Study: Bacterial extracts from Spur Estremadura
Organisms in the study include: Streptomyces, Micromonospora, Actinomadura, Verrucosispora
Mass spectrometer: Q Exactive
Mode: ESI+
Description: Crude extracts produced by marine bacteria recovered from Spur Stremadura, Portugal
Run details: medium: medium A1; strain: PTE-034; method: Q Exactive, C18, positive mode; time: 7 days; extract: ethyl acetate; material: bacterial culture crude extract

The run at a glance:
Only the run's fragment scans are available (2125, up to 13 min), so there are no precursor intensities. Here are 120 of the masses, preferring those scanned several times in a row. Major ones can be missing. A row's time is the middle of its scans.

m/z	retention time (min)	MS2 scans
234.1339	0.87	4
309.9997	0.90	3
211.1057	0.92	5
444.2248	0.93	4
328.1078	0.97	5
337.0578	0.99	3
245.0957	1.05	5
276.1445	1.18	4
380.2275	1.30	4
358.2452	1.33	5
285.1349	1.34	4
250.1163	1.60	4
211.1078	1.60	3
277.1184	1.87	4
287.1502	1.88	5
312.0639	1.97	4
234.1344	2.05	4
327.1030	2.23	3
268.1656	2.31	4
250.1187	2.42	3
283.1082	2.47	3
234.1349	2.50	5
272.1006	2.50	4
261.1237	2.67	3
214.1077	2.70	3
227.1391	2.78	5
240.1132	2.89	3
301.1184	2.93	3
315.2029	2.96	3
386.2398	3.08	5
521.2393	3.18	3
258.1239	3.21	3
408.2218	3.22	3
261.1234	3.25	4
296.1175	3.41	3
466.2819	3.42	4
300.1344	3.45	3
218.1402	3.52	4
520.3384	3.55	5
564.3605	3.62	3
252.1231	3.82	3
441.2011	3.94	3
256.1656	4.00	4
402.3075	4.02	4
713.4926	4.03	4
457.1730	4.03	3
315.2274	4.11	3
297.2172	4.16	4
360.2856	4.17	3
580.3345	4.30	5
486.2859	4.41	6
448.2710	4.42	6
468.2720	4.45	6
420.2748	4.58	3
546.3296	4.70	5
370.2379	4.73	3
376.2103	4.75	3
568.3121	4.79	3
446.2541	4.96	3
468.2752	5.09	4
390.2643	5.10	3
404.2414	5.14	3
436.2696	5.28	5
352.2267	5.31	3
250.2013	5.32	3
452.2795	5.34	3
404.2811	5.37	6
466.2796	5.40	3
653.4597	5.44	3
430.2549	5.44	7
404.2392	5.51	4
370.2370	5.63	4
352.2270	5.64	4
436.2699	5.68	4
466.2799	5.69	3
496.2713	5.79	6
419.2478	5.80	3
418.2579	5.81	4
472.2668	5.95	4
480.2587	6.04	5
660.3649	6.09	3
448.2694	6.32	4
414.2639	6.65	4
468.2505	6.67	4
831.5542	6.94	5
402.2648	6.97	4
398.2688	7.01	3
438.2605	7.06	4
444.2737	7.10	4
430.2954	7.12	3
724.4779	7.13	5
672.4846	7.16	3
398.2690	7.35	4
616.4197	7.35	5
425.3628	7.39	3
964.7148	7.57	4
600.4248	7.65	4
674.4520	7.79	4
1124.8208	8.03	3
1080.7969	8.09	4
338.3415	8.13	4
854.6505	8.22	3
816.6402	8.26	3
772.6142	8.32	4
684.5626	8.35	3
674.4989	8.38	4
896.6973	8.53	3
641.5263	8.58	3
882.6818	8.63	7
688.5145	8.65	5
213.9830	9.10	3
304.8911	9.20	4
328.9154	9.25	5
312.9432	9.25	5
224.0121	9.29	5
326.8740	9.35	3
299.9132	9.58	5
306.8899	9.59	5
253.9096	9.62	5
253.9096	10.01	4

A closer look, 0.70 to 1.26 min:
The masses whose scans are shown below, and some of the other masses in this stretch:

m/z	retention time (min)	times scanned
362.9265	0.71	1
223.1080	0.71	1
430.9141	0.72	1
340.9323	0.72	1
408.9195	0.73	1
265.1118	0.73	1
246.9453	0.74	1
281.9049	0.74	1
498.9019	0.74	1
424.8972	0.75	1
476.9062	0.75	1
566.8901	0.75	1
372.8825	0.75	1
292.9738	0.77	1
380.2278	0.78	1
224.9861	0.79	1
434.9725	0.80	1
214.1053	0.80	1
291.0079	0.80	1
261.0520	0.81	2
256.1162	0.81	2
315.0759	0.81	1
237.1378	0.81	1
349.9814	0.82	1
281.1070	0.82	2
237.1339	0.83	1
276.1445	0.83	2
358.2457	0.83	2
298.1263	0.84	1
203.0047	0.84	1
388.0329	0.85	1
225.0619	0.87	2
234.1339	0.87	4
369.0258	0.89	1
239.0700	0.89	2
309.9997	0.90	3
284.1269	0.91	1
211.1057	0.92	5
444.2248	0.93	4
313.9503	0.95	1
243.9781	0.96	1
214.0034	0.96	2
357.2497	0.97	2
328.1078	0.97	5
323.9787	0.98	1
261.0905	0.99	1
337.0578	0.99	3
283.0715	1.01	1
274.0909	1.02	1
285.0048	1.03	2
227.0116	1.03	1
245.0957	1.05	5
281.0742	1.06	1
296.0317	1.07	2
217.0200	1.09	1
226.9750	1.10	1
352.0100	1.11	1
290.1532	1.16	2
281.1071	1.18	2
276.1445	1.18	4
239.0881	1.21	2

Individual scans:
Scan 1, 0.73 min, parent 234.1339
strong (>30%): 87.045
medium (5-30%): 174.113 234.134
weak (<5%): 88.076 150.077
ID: [M+H]+ of C10H19NO5; best candidate, uncertain: 2-[2-acetyloxyethyl(2-hydroxyethyl)amino]ethyl acetate, CC(=O)OCCN(CCO)CCOC(C)=O. Estimated probability 0.64.
Candidates for C10H19NO5 [M+H]+, with the chance of each: 64% 2-[2-acetyloxyethyl(2-hydroxyethyl)amino]ethyl acetate, CC(=O)OCCN(CCO)CCOC(C)=O | 36% none of these
Peaks: 87.045 = C4H7O2+ | 174.113 = C8H16NO3+ (loss of C2H4O2) | 234.134 = precursor

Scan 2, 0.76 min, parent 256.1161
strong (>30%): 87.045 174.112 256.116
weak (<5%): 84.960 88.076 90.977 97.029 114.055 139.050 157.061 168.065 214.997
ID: Elutes with scan 1, and the two masses fit one molecule, C10H19NO5, as [M+H]+ there and [M+Na]+ here. Likely 2-[2-acetyloxyethyl(2-hydroxyethyl)amino]ethyl acetate, CC(=O)OCCN(CCO)CCOC(C)=O (C10H19NO5, [M+Na]+). Estimated probability 0.78.
Candidates for C10H19NO5 [M+Na]+, with the chance of each: 78% 2-[2-acetyloxyethyl(2-hydroxyethyl)amino]ethyl acetate, CC(=O)OCCN(CCO)CCOC(C)=O | 22% none of these
Peaks: 87.045 = C4H7O2+ (*CCOC(C)=O) | 88.076 = C4H10NO+ | 174.112 = C8H16NO3+ (*CCN(CCO)CCOC(C)=O) | 256.116 = precursor

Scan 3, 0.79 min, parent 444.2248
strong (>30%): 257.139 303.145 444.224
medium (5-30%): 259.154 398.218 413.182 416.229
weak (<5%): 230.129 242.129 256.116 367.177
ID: Ion C22H30N5O5+, likely [M+H]+ of C22H29N5O5; structure open. Estimated probability 0.95.
Candidates for C22H29N5O5 [M+H]+, with the chance of each: 48% Myxarylin, CNC1Cc2ccc(O)c(c2)-n2cncc2CC(C(=O)O)NC(=O)C(CC(C)C)NC1=O | 15% CNC1Cc2ccc(O)c(c2)-n2cnc(c2)CC(C(=O)O)NC(=O)C(CC(C)C)NC1=O | 37% none of these
Peaks: 230.129 = C13H16N3O+ | 242.129 = C14H16N3O+ | 303.145 = C15H19N4O3+ | 398.218 = C21H28N5O3+ (loss of CH2O2) | 413.182 = C21H25N4O5+ (loss of CH5N) | 416.229 = C21H30N5O4+ (loss of CO) | 444.224 = precursor

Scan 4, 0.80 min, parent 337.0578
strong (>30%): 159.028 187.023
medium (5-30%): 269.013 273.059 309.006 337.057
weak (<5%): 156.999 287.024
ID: Ion C11H14N4NaO5S+, likely [M+Na]+ of C11H14N4O5S; structure open. Another ion of the same compound would help confirm this. Estimated probability 0.90.
Peaks: 159.028 = C5H4N4NaO+ | 187.023 = C6H4N4NaO2+ | 273.059 = C10H10N4NaO4+ (loss of CH4OS) | 337.057 = precursor

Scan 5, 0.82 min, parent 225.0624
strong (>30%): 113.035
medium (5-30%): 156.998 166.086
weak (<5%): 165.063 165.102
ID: Tentative composition C8H9N4O4+. Estimated probability 0.73.
Peaks: 113.035 = C4H5N2O2+

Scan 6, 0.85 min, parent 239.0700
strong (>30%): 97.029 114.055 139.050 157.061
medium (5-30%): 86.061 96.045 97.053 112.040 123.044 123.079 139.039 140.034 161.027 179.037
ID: Composition C7H15N2O5S+; not identified further. Estimated probability 0.94.
Peaks: 86.061 = C4H8NO+ | 96.045 = C5H6NO+ | 97.029 = C5H5O2+ | 112.040 = C5H6NO2+ | 114.055 = C5H8NO2+ | 123.044 = C7H7O2+ | 139.039 = C7H7O3+ | 139.050 = C6H7N2O2+ | 140.034 = C6H6NO3+ | 157.061 = C6H9N2O3+ | 161.027 = C6H9O3S+ (loss of CH6N2O2) | 179.037 = C6H11O4S+ (loss of CH4N2O)

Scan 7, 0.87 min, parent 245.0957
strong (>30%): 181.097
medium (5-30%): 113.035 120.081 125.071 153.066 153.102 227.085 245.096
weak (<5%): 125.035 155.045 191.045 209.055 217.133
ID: Tentatively Cyclo(L-Pro-OMet), C[S+]([O-])CCC1NC(=O)C2CCCN2C1=O or a related isomer (C10H16N2O3S, [M+H]+). Estimated probability 0.59. Likely class: Carboxylic acids and derivatives.
Peaks: 113.035 = C4H5N2O2+ | 120.081 = C8H10N+ | 125.071 = C6H9N2O+ | 153.066 = C7H9N2O2+ (loss of C3H8OS) | 153.102 = C8H13N2O+ (loss of C2H4O2S) | 181.097 = C9H13N2O2+ (loss of CH4OS) | 227.085 = C10H15N2O2S+ (loss of H2O) | 245.096 = precursor

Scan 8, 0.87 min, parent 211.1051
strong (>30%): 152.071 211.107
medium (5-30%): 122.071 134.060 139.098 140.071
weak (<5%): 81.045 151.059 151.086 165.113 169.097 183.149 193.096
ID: Low-mass fragments fit 139.098 C6H11N4+. Tentative formulas, best first: C8H16N2NaO3+, score 0.09. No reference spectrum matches.

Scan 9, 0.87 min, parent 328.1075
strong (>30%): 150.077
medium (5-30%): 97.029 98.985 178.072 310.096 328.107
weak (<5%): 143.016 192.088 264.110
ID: Ion C12H18N5O4S+, likely [M+H]+ of C12H17N5O4S; structure open. Estimated probability 0.88.
Peaks: 97.029 = C5H5O2+ | 150.077 = C6H8N5+ | 178.072 = C7H8N5O+ | 192.088 = C8H10N5O+ | 310.096 = C12H16N5O3S+ (loss of H2O) | 328.107 = precursor

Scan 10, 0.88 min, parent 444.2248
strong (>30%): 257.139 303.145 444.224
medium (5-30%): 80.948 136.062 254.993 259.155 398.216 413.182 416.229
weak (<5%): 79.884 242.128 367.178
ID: Ion C22H30N5O5+, likely [M+H]+ of C22H29N5O5; structure open. Estimated probability 0.94.
Candidates for C22H29N5O5 [M+H]+, with the chance of each: 48% Myxarylin, CNC1Cc2ccc(O)c(c2)-n2cncc2CC(C(=O)O)NC(=O)C(CC(C)C)NC1=O | 15% CNC1Cc2ccc(O)c(c2)-n2cnc(c2)CC(C(=O)O)NC(=O)C(CC(C)C)NC1=O | 37% none of these
Peaks: 136.062 = C5H6N5+ | 303.145 = C15H19N4O3+ | 367.178 = C20H23N4O3+ (loss of C2H7NO2) | 413.182 = C21H25N4O5+ (loss of CH5N) | 416.229 = C21H30N5O4+ (loss of CO) | 444.224 = precursor

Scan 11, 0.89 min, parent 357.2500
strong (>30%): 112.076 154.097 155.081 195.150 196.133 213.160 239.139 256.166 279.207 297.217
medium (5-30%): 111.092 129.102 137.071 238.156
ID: Ion C17H33N4O4+, likely [M+H]+ of C17H32N4O4; structure open. Estimated probability 0.75.
Peaks: 111.092 = C6H11N2+ | 112.076 = C6H10NO+ | 129.102 = C6H13N2O+ | 137.071 = C7H9N2O+ | 154.097 = C7H12N3O+ | 155.081 = C7H11N2O2+ | 195.150 = C11H19N2O+ | 196.133 = C11H18NO2+ | 213.160 = C11H21N2O2+ | 238.156 = C12H20N3O2+ | 239.139 = C12H19N2O3+ | 256.166 = C12H22N3O3+ | 279.207 = C16H27N2O2+ (loss of CH6N2O2) | 297.217 = C16H29N2O3+ (loss of CH4N2O)

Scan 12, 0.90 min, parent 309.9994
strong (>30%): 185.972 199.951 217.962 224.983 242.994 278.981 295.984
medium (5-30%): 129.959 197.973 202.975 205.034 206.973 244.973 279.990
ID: Reads as inorganic or metal-containing ion. Estimated probability 0.80.

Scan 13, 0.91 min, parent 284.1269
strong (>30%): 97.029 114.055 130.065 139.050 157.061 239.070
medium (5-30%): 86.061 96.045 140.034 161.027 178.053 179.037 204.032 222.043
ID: Precursor loses C2H7N to 239.070. Low-mass fragments fit 140.034 C6H6NO3+, 130.065 C9H8N+, 114.055 C5H8NO2+, 97.029 C5H5O2+, 96.045 C5H6NO+, 86.061 C4H8NO+. Often a marker: 130.065 (indole methylene); isomers are possible. No formula scored well. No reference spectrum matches.

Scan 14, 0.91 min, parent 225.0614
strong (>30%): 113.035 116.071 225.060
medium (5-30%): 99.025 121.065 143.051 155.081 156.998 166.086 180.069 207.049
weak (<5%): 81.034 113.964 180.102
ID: The ion at 113.035 would be the monomer if this is a proton-bound dimer. Low-mass fragments fit 113.035 C4H5N2O2+. No formula scored well. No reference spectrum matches.

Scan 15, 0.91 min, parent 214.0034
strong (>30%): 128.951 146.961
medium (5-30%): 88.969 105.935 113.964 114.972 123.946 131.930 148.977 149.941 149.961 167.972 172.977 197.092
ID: Reads as inorganic or metal-containing ion. Estimated probability 0.80.

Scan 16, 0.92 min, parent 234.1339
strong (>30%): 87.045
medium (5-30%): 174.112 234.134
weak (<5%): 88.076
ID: Appears at about the same time as scan 2, and together they fit one molecule, C10H19NO5, as [M+Na]+ there and [M+H]+ here. [M+H]+ of C10H19NO5; best candidate, uncertain: 2-[2-acetyloxyethyl(2-hydroxyethyl)amino]ethyl acetate, CC(=O)OCCN(CCO)CCOC(C)=O. Estimated probability 0.64. Likely class: Carboxylic acids and derivatives.
Candidates for C10H19NO5 [M+H]+, with the chance of each: 64% 2-[2-acetyloxyethyl(2-hydroxyethyl)amino]ethyl acetate, CC(=O)OCCN(CCO)CCOC(C)=O | 36% none of these
Peaks: 87.045 = C4H7O2+ | 174.112 = C8H16NO3+ (loss of C2H4O2) | 234.134 = precursor

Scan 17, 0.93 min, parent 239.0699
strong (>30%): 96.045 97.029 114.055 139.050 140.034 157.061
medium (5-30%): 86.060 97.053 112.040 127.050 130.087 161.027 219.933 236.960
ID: Composition C7H15N2O5S+; not identified further. Estimated probability 0.94.
Peaks: 86.060 = C4H8NO+ | 96.045 = C5H6NO+ | 97.029 = C5H5O2+ | 112.040 = C5H6NO2+ | 114.055 = C5H8NO2+ | 127.050 = C5H7N2O2+ | 130.087 = C6H12NO2+ | 139.050 = C6H7N2O2+ | 140.034 = C6H6NO3+ | 157.061 = C6H9N2O3+ | 161.027 = C6H9O3S+ (loss of CH6N2O2)

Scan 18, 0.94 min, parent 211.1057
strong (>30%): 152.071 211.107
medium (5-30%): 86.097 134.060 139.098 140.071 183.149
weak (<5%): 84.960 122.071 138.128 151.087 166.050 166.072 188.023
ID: Low-mass fragments fit 139.098 C6H11N4+, 86.097 C5H12N+. Tentative formulas, best first: C8H16N2NaO3+, score 0.09. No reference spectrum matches.

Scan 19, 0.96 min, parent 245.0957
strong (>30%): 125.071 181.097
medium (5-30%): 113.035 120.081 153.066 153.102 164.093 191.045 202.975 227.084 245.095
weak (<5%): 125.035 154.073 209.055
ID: Ion C10H17N2O3S+, likely [M+H]+ of C10H16N2O3S; structure open. Estimated probability 0.97.
Candidates for C10H16N2O3S [M+H]+, with the chance of each: 24% Cyclo(L-Pro-OMet), C[S+]([O-])CCC1NC(=O)C2CCCN2C1=O | 76% none of these
Peaks: 113.035 = C4H5N2O2+ | 120.081 = C8H10N+ | 125.035 = C5H5N2O2+ | 125.071 = C6H9N2O+ | 153.066 = C7H9N2O2+ (loss of C3H8OS) | 153.102 = C8H13N2O+ (loss of C2H4O2S) | 181.097 = C9H13N2O2+ (loss of CH4OS) | 227.084 = C10H15N2O2S+ (loss of H2O) | 245.095 = precursor

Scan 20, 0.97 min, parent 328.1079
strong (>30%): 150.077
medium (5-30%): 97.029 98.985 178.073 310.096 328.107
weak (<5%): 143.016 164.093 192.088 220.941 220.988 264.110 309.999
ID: Ion C12H18N5O4S+, likely [M+H]+ of C12H17N5O4S; structure open. Estimated probability 0.88. Likely class: 5'-deoxyribonucleosides.
Peaks: 97.029 = C5H5O2+ | 150.077 = C6H8N5+ | 178.073 = C7H8N5O+ | 310.096 = C12H16N5O3S+ (loss of H2O) | 328.107 = precursor

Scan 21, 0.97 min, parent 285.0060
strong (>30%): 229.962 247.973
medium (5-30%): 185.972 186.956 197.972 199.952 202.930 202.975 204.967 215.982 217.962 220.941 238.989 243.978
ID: Reads as inorganic or metal-containing ion. Estimated probability 0.80.

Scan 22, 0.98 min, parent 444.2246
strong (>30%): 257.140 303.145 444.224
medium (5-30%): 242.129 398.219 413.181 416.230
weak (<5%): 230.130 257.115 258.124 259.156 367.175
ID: Ion C22H30N5O5+, likely [M+H]+ of C22H29N5O5; structure open. Estimated probability 0.95.
Candidates for C22H29N5O5 [M+H]+, with the chance of each: 48% Myxarylin, CNC1Cc2ccc(O)c(c2)-n2cncc2CC(C(=O)O)NC(=O)C(CC(C)C)NC1=O | 15% CNC1Cc2ccc(O)c(c2)-n2cnc(c2)CC(C(=O)O)NC(=O)C(CC(C)C)NC1=O | 37% none of these
Peaks: 242.129 = C14H16N3O+ | 303.145 = C15H19N4O3+ | 398.219 = C21H28N5O3+ (loss of CH2O2) | 413.181 = C21H25N4O5+ (loss of CH5N) | 416.230 = C21H30N5O4+ (loss of CO) | 444.224 = precursor

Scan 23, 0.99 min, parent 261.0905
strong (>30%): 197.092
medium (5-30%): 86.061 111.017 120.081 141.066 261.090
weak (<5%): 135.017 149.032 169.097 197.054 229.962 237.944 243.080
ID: Ion C10H17N2O4S+, likely [M+H]+ of C10H16N2O4S; structure open. Estimated probability 0.98.
Peaks: 86.061 = C4H8NO+ | 120.081 = C8H10N+ | 141.066 = C6H9N2O2+ | 197.092 = C9H13N2O3+ (loss of CH4OS) | 261.090 = precursor

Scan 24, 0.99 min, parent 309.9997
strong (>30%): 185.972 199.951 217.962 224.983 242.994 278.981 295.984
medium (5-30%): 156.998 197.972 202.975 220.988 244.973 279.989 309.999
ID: Reads as inorganic or metal-containing ion. Estimated probability 0.80.

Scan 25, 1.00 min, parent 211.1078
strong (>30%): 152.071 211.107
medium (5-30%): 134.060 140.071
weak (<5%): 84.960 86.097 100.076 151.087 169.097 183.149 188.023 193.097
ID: [M+H]+ of C10H14N2O3; best candidate, uncertain: CC(=O)NCc1c(CO)cnc(C)c1O. Estimated probability 0.63.
Candidates for C10H14N2O3 [M+H]+, with the chance of each: 63% CC(=O)NCc1c(CO)cnc(C)c1O | 4% CC(=O)NCc1c(C)cc(C)n(O)c1=O | 4% CC(=O)OCc1cnc(C)c(O)c1CN | 29% none of these
Peaks: 134.060 = C8H8NO+ (loss of C2H7NO2) | 140.071 = C7H10NO2+ (loss of C3H5NO) | 151.087 = C8H11N2O+ (loss of C2H4O2) | 152.071 = C8H10NO2+ (loss of C2H5NO) | 211.107 = precursor

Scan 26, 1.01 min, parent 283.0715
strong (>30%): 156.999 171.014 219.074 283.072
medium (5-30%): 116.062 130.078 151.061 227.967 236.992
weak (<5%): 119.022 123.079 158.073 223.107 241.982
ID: Appears at about the same time as scan 23, and the two masses fit one molecule, C10H16N2O4S, as [M+H]+ there and [M+Na]+ here. That would make the ion C10H16N2NaO4S+.
Peaks: 116.062 = C9H8+• | 119.022 = C4H4N2NaO+ | 123.079 = C6H12NaO+ | 130.078 = C10H10+• | 219.074 = C9H12N2NaO3+ (loss of CH4OS) | 223.107 = C9H16N2NaO3+ (loss of COS) | 283.072 = precursor

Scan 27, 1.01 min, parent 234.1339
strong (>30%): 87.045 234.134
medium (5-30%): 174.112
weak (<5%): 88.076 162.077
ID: This mass peaks at the same time as that of scan 2, and the two masses fit one molecule, C10H19NO5, as [M+Na]+ there and [M+H]+ here. [M+H]+ of C10H19NO5; best candidate, uncertain: 2-[2-acetyloxyethyl(2-hydroxyethyl)amino]ethyl acetate, CC(=O)OCCN(CCO)CCOC(C)=O. Estimated probability 0.64.
Candidates for C10H19NO5 [M+H]+, with the chance of each: 64% 2-[2-acetyloxyethyl(2-hydroxyethyl)amino]ethyl acetate, CC(=O)OCCN(CCO)CCOC(C)=O | 36% none of these
Peaks: 87.045 = C4H7O2+ | 174.112 = C8H16NO3+ (loss of C2H4O2) | 234.134 = precursor

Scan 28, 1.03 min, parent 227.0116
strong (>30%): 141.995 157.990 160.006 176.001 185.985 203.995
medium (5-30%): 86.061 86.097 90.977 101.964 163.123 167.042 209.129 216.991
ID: No formula scored well. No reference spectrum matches.

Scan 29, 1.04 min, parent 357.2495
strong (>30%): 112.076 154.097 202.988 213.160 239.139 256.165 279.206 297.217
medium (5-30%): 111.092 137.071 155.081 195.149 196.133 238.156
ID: Ion C17H33N4O4+, likely [M+H]+ of C17H32N4O4; structure open. Estimated probability 0.73.
Peaks: 111.092 = C6H11N2+ | 112.076 = C6H10NO+ | 137.071 = C7H9N2O+ | 154.097 = C7H12N3O+ | 155.081 = C7H11N2O2+ | 195.149 = C11H19N2O+ | 196.133 = C11H18NO2+ | 213.160 = C11H21N2O2+ | 238.156 = C12H20N3O2+ | 239.139 = C12H19N2O3+ | 256.165 = C12H22N3O3+ | 279.206 = C16H27N2O2+ (loss of CH6N2O2) | 297.217 = C16H29N2O3+ (loss of CH4N2O)

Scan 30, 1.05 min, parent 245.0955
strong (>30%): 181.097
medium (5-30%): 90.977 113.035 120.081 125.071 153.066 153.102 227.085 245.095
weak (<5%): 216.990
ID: Ion C10H17N2O3S+, likely [M+H]+ of C10H16N2O3S; structure open. Estimated probability 0.99.
Candidates for C10H16N2O3S [M+H]+, with the chance of each: 24% Cyclo(L-Pro-OMet), C[S+]([O-])CCC1NC(=O)C2CCCN2C1=O | 76% none of these
Peaks: 113.035 = C4H5N2O2+ | 120.081 = C8H10N+ | 125.071 = C6H9N2O+ | 153.066 = C7H9N2O2+ (loss of C3H8OS) | 153.102 = C8H13N2O+ (loss of C2H4O2S) | 181.097 = C9H13N2O2+ (loss of CH4OS) | 227.085 = C10H15N2O2S+ (loss of H2O) | 245.095 = precursor

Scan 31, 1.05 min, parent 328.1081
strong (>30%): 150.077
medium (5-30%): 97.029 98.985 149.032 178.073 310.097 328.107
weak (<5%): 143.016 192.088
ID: Ion C12H18N5O4S+, likely [M+H]+ of C12H17N5O4S; structure open. Estimated probability 0.88.
Peaks: 97.029 = C5H5O2+ | 150.077 = C6H8N5+ | 178.073 = C7H8N5O+ | 192.088 = C8H10N5O+ | 310.097 = C12H16N5O3S+ (loss of H2O) | 328.107 = precursor

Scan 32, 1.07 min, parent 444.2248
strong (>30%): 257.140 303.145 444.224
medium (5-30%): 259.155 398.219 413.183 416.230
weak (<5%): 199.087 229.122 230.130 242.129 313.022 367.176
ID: Ion C22H30N5O5+, likely [M+H]+ of C22H29N5O5; structure open. Estimated probability 0.95.
Candidates for C22H29N5O5 [M+H]+, with the chance of each: 48% Myxarylin, CNC1Cc2ccc(O)c(c2)-n2cncc2CC(C(=O)O)NC(=O)C(CC(C)C)NC1=O | 15% CNC1Cc2ccc(O)c(c2)-n2cnc(c2)CC(C(=O)O)NC(=O)C(CC(C)C)NC1=O | 37% none of these
Peaks: 230.130 = C13H16N3O+ | 303.145 = C15H19N4O3+ | 398.219 = C21H28N5O3+ (loss of CH2O2) | 413.183 = C21H25N4O5+ (loss of CH5N) | 416.230 = C21H30N5O4+ (loss of CO) | 444.224 = precursor

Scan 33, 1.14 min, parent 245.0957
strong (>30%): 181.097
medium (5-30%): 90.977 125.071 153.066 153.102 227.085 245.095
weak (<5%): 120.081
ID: Composition C10H17N2O3S+; not identified further. Estimated probability 1.00.
Peaks: 125.071 = C6H9N2O+ | 153.066 = C7H9N2O2+ (loss of C3H8OS) | 153.102 = C8H13N2O+ (loss of C2H4O2S) | 181.097 = C9H13N2O2+ (loss of CH4OS) | 227.085 = C10H15N2O2S+ (loss of H2O) | 245.095 = precursor

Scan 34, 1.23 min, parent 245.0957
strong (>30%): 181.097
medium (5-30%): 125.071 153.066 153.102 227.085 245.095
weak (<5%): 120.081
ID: Composition C10H17N2O3S+; not identified further. Estimated probability 1.00.
Peaks: 125.071 = C6H9N2O+ | 153.066 = C7H9N2O2+ (loss of C3H8OS) | 153.102 = C8H13N2O+ (loss of C2H4O2S) | 181.097 = C9H13N2O2+ (loss of CH4OS) | 227.085 = C10H15N2O2S+ (loss of H2O) | 245.095 = precursor

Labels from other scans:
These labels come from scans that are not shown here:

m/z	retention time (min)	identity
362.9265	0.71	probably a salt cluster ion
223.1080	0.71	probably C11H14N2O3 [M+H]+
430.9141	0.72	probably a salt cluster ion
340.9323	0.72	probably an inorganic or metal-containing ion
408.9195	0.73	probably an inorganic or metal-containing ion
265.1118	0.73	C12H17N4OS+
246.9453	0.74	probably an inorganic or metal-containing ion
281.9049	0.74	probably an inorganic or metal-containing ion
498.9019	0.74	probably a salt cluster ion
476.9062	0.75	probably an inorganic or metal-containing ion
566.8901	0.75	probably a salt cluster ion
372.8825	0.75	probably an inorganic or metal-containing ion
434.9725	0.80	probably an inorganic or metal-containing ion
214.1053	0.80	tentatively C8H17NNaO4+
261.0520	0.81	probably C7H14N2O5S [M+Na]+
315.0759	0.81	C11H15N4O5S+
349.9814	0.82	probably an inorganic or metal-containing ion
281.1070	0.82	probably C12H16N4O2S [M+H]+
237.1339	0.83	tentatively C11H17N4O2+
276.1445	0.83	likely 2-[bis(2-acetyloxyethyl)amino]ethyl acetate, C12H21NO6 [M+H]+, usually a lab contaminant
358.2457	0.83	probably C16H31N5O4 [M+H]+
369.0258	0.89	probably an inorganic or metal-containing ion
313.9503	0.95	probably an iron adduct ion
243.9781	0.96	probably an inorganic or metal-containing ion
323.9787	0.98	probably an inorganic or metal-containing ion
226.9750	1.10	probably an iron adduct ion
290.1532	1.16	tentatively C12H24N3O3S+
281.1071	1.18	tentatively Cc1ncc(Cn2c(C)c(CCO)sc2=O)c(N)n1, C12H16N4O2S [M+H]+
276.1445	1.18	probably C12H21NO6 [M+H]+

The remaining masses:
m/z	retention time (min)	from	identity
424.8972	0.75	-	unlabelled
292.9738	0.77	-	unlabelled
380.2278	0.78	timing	probably [M+Na]+ of the molecule that gives 358.2457 (C16H31N5O4)
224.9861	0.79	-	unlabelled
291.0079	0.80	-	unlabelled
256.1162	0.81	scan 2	likely 2-[2-acetyloxyethyl(2-hydroxyethyl)amino]ethyl acetate, C10H19NO5 [M+Na]+
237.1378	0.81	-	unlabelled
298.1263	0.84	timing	probably [M+Na]+ of the molecule that gives 276.1445 (likely 2-[bis(2-acetyloxyethyl)amino]ethyl acetate), usually a lab contaminant
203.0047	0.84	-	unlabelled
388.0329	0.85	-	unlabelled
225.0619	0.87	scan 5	tentatively C8H9N4O4+
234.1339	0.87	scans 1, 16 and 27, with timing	probably [M+H]+ of the molecule that gives 256.1162 (C10H19NO5)
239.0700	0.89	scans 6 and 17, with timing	probably [M+H]+ of the molecule that gives 261.0520 (C7H14N2O5S)
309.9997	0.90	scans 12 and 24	probably an inorganic or metal-containing ion
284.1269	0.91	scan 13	unlabelled
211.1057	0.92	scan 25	tentatively CC(=O)NCc1c(CO)cnc(C)c1O, C10H14N2O3 [M+H]+
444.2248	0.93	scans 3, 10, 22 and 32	probably C22H29N5O5 [M+H]+
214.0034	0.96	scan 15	probably an inorganic or metal-containing ion
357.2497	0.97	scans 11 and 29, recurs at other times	probably C17H32N4O4 [M+H]+ (perhaps background, or a peak's tail)
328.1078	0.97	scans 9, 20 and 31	probably C12H17N5O4S [M+H]+
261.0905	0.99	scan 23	probably C10H16N2O4S [M+H]+
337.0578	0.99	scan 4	probably C11H14N4O5S [M+Na]+
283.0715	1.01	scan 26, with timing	probably [M+Na]+ of the molecule that gives 261.0905 (C10H16N2O4S)
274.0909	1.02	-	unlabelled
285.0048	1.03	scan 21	probably an inorganic or metal-containing ion
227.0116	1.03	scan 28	unlabelled
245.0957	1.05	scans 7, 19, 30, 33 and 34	tentatively Cyclo(L-Pro-OMet) or an isomer, C10H16N2O3S [M+H]+
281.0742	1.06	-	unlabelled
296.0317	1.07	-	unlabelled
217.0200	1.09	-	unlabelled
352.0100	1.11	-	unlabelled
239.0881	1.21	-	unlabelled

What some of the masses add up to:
- At 0.81 min, 2 masses probably come from one molecule, C7H14N2O5S: 261.0520 [M+Na]+ and 239.0700 [M+H]+.
- At 0.81 min, 2 masses probably come from one molecule, likely 2-[2-acetyloxyethyl(2-hydroxyethyl)amino]ethyl acetate (C10H19NO5): 256.1162 [M+Na]+ and 234.1339 [M+H]+.
- At 0.83 min, 2 masses probably come from one molecule, likely 2-[bis(2-acetyloxyethyl)amino]ethyl acetate (C12H21NO6), usually a lab contaminant: 276.1445 [M+H]+ and 298.1263 [M+Na]+.
- At 0.83 min, 2 masses probably come from one molecule, C16H31N5O4: 358.2457 [M+H]+ and 380.2278 [M+Na]+.
- At 0.99 min, 2 masses probably come from one molecule, C10H16N2O4S: 261.0905 [M+H]+ and 283.0715 [M+Na]+.